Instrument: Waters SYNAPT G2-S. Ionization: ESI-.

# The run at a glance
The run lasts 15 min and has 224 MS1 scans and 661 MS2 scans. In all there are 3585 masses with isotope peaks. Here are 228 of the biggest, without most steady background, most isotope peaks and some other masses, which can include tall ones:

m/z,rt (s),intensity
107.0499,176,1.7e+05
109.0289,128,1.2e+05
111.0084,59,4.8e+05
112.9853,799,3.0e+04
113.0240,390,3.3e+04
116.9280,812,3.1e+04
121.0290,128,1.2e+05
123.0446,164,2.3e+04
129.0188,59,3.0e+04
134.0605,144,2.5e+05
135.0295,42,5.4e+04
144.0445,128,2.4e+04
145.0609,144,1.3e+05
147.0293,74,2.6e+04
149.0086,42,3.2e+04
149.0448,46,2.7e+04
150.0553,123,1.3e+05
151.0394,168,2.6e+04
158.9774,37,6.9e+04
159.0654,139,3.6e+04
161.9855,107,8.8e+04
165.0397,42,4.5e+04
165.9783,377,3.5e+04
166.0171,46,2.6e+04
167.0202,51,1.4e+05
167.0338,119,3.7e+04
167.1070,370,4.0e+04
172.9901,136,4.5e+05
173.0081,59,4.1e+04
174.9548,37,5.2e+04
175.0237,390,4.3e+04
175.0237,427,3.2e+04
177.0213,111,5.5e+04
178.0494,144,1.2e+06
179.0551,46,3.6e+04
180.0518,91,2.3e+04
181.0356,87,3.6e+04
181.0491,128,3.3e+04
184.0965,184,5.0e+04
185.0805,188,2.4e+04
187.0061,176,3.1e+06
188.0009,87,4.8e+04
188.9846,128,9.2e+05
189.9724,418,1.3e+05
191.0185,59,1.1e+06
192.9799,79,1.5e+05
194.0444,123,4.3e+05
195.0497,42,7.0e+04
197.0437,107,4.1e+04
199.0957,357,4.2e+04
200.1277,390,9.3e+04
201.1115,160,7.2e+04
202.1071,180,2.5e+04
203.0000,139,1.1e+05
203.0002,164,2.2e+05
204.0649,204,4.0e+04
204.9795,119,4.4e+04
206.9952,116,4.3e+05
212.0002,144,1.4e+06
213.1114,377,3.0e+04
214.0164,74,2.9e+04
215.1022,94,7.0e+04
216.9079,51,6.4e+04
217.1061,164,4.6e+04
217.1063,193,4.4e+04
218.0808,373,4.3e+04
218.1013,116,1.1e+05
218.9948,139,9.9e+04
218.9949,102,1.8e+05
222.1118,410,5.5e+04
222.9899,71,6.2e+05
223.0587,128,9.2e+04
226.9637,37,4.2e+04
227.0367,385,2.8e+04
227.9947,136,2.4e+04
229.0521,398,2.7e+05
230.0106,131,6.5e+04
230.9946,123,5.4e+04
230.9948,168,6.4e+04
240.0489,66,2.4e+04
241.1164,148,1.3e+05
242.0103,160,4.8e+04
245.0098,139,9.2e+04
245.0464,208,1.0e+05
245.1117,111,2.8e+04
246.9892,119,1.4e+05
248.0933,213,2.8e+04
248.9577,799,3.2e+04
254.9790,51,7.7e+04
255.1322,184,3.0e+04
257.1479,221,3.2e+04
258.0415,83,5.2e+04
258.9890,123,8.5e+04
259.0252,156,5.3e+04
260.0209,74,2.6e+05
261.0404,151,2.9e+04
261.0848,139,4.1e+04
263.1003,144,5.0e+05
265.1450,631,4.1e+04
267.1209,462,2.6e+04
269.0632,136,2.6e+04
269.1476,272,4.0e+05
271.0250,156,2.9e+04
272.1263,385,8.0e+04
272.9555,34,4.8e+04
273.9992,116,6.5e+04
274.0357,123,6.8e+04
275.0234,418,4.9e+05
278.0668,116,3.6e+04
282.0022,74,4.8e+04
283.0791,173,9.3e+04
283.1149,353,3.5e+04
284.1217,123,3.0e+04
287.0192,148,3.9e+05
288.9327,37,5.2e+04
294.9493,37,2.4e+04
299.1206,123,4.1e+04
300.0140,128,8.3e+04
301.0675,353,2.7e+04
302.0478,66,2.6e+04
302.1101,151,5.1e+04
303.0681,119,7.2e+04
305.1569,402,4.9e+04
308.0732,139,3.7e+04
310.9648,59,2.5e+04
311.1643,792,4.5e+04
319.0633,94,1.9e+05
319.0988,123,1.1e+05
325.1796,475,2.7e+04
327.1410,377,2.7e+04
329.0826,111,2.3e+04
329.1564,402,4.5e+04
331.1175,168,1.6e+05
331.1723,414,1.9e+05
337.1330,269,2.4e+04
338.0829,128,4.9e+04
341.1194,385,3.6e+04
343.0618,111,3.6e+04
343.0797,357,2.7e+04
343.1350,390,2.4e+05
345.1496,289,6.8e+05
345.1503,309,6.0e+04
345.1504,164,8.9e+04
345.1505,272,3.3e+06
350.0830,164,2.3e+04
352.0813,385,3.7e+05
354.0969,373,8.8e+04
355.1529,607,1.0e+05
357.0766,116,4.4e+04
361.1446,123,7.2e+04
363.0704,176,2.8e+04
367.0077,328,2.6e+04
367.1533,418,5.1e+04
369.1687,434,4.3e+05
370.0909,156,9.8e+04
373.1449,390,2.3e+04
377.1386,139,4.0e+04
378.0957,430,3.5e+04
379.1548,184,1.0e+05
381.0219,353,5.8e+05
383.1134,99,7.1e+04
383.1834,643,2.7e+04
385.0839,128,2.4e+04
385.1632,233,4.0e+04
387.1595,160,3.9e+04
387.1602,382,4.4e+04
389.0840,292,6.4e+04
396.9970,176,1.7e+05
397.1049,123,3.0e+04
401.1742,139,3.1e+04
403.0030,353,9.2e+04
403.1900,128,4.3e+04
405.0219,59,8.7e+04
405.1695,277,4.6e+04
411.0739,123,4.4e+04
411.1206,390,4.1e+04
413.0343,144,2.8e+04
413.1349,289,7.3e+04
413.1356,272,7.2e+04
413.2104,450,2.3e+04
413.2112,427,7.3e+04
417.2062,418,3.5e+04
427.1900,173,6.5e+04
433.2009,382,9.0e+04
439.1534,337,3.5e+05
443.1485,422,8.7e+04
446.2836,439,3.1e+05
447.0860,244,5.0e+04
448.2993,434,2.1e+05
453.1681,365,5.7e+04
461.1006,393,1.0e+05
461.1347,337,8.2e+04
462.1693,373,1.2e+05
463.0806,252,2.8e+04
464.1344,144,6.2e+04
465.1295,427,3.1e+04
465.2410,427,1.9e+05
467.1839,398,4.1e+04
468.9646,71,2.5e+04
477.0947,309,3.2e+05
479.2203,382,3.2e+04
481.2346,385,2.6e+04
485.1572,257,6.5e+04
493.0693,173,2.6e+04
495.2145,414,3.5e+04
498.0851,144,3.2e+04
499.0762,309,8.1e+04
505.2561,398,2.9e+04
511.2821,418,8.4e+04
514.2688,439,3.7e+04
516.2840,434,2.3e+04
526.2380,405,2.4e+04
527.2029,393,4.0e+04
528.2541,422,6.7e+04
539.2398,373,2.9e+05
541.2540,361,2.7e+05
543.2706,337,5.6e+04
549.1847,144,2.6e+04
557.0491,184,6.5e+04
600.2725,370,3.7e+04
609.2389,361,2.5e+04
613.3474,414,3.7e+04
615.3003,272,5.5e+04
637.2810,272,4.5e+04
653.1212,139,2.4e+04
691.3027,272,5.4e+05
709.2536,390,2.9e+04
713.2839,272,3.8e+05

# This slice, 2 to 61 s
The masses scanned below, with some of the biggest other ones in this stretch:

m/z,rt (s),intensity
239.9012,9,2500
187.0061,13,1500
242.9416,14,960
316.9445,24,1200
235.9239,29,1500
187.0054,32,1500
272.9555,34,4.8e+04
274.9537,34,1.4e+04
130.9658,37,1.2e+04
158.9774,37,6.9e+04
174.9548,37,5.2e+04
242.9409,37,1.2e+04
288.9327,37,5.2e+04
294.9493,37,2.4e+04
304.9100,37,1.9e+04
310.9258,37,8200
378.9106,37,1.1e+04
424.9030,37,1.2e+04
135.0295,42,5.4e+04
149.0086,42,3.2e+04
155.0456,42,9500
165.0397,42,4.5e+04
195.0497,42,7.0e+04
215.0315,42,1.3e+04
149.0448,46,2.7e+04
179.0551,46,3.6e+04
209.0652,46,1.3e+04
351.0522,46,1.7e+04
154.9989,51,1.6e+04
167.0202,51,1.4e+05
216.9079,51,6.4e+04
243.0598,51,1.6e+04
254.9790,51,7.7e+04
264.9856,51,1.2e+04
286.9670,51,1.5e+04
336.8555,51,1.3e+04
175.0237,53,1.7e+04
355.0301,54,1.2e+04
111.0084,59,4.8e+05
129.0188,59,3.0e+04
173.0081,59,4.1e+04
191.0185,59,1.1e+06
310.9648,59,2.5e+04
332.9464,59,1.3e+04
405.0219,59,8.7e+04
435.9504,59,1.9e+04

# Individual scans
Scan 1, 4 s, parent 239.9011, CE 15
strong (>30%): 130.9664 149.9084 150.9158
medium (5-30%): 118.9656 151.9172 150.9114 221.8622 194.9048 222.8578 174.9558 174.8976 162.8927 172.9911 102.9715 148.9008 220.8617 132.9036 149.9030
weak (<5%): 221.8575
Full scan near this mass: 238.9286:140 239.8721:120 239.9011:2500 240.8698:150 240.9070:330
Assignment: Reads as inorganic or metal-containing ion. This scan alone may not settle the call. Estimated probability 0.78.

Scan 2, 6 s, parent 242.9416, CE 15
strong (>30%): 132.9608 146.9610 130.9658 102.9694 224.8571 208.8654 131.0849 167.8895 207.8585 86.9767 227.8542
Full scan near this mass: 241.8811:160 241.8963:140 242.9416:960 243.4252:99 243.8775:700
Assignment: Reads as inorganic or metal-containing ion. This scan alone may not settle the call. Estimated probability 0.78.

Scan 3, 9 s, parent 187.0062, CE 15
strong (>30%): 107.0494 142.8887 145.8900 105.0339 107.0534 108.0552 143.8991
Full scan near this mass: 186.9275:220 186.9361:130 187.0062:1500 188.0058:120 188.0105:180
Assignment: Neutral losses: SO3 to 107.0494. Composition C7H7O4S-; not identified further. This scan alone may not settle the call. Some main peaks are unassigned, so the spectrum may be mixed.

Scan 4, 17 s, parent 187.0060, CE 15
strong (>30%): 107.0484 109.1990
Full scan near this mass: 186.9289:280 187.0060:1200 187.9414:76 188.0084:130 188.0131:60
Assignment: Neutral losses: SO3 to 107.0484. Composition C7H7O4S-; not identified further. This scan alone may not settle the call. Some main peaks are unassigned, so the spectrum may be mixed.

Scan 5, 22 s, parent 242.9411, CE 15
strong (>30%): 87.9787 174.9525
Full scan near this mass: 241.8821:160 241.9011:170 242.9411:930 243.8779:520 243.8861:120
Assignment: Reads as inorganic or metal-containing ion. This scan alone may not settle the call. Estimated probability 0.78.

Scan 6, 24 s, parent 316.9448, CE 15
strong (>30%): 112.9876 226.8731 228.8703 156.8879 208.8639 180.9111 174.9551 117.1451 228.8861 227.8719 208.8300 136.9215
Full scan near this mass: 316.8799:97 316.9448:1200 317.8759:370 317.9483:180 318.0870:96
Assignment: Reads as inorganic or metal-containing ion. This scan alone may not settle the call. Estimated probability 0.75.

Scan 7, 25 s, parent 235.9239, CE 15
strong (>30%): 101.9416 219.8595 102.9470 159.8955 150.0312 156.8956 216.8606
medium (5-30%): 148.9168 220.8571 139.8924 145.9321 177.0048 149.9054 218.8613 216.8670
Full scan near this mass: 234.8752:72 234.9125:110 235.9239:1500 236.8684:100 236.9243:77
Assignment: Reads as inorganic or metal-containing ion. This scan alone may not settle the call. Estimated probability 0.78.

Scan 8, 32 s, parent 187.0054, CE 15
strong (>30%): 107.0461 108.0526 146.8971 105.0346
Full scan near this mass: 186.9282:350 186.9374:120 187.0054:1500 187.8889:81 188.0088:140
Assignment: Composition C7H7O4S-; not identified further. This scan alone may not settle the call. Some main peaks are unassigned, so the spectrum may be mixed.

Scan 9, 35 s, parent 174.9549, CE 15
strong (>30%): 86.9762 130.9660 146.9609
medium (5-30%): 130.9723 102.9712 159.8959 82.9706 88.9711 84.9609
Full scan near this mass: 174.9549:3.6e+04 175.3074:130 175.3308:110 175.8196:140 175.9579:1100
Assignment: Reads as inorganic or metal-containing ion. Estimated probability 0.80.

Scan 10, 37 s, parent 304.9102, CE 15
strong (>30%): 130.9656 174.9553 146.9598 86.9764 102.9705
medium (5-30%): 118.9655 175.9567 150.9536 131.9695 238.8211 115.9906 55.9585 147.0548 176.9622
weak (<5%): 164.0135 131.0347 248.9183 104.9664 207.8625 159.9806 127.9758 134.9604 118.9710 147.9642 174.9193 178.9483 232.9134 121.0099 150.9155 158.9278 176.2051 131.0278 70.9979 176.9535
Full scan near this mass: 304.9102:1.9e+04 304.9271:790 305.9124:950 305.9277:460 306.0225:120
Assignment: Reads as inorganic or metal-containing ion. Estimated probability 0.80.

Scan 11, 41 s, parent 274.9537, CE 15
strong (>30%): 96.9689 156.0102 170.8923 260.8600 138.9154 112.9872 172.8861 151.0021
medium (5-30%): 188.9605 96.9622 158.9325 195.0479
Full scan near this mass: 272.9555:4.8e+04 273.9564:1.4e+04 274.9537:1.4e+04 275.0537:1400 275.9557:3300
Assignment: Reads as inorganic or metal-containing ion. This scan alone may not settle the call. Estimated probability 0.78.

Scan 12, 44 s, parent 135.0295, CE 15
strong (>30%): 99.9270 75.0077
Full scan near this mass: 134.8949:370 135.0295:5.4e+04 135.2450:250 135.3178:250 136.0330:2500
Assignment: Neutral losses: C2H4O2 to 75.0077. Composition C4H7O5-; not identified further.

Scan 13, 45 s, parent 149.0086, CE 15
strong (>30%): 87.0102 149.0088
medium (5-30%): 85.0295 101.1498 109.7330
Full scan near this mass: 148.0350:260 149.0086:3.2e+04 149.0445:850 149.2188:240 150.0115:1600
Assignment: Likely formula C4H6O6 ([M-H]-, ion C4H5O6-). This scan alone may not settle the call. Estimated probability 0.81.
Possible structures for C4H6O6 [M-H]- (probability):
- Tartaric acid, O=C(O)C(O)C(O)C(=O)O 0.21
- acetyl 2-hydroperoxyethaneperoxoate, CC(=O)OOC(=O)COO 0.10
- 2-acetyloxyperoxyacetic acid, CC(=O)OOOCC(=O)O 0.05
- not listed 0.64

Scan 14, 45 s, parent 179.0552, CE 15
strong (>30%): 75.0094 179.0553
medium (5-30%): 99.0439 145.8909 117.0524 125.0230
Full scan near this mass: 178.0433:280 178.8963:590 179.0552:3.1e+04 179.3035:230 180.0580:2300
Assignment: Neutral losses: 3 H2O to 125.0230. Fragment formulas: 99.0439 C5H7O2-, 75.0094 C2H3O3-. Likely formula C6H12O6 ([M-H]-, ion C6H11O6-). Estimated probability 0.84.
Possible structures for C6H12O6 [M-H]- (probability):
- 2,3,4,5-tetrahydroxyhexanoic acid, CC(O)C(O)C(O)C(O)C(=O)O 0.30
- not listed 0.70

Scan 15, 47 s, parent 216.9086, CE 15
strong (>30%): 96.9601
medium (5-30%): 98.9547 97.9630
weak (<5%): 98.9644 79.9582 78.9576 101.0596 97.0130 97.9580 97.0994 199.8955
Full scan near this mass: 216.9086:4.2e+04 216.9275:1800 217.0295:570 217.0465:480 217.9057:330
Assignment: Reads as inorganic or metal-containing ion. This scan alone may not settle the call. Estimated probability 0.78.

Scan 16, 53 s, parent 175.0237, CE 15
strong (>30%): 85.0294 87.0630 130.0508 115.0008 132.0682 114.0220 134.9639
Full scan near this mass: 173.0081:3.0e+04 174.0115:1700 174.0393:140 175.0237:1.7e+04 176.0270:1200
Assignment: Tentative composition C6H7O6-. This scan alone may not settle the call. Some main peaks are unassigned, so the spectrum may be mixed.

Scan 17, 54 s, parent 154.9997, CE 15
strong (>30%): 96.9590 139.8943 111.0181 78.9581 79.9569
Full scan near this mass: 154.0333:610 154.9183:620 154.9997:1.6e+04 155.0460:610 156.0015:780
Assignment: Tentative composition C6H3O5-. Another ion of the same compound would help confirm this. Some main peaks are unassigned, so the spectrum may be mixed.

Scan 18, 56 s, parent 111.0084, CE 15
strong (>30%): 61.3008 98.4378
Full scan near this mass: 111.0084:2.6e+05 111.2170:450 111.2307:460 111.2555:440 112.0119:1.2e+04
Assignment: Composition C5H3O3-; not identified further. May be an in-source fragment. Some main peaks are unassigned, so the spectrum may be mixed.

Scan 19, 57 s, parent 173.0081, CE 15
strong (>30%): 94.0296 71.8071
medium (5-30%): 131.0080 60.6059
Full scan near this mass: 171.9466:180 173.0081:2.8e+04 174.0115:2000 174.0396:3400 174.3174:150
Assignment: Tentative composition C6H5O6-. This scan alone may not settle the call. Some main peaks are unassigned, so the spectrum may be mixed.

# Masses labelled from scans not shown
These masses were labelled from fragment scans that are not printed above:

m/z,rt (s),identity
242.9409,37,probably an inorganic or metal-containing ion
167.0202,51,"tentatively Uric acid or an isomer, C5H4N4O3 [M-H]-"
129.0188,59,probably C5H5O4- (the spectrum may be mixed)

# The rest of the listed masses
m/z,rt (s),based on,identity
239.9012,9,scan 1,probably an inorganic or metal-containing ion
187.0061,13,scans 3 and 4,probably C7H7O4S- (the spectrum may be mixed)
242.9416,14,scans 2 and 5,probably an inorganic or metal-containing ion
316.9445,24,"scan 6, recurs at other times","probably an inorganic or metal-containing ion (perhaps background, or a peak's tail)"
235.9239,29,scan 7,probably an inorganic or metal-containing ion
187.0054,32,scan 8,probably C7H7O4S- (the spectrum may be mixed)
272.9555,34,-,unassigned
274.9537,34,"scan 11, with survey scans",probably an isotope peak of 272.9555
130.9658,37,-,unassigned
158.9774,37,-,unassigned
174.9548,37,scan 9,probably an inorganic or metal-containing ion
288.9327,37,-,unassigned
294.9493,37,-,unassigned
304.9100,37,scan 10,probably an inorganic or metal-containing ion
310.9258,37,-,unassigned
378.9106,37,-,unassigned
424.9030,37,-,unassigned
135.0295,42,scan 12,probably C4H7O5-
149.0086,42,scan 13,probably C4H6O6 [M-H]-
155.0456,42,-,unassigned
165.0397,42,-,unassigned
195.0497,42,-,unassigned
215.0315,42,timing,probably [M+Cl]- of the molecule that gives 179.0551 (C6H12O6)
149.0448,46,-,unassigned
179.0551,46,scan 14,probably C6H12O6 [M-H]-
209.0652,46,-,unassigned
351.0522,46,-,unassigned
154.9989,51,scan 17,tentatively C6H3O5- (the spectrum may be mixed)
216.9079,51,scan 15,probably an inorganic or metal-containing ion
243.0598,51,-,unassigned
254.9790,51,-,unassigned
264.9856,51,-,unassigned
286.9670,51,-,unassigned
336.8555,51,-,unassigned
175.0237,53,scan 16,tentatively C6H7O6- (the spectrum may be mixed)
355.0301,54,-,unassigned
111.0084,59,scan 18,probably C5H3O3- (the spectrum may be mixed)
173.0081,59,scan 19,tentatively C6H5O6- (the spectrum may be mixed)
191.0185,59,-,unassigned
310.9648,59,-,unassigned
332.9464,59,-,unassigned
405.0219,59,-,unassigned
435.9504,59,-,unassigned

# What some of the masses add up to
- At 46 s, 2 masses probably come from one molecule, C6H12O6: 179.0551 [M-H]- and 215.0315 [M+Cl]-.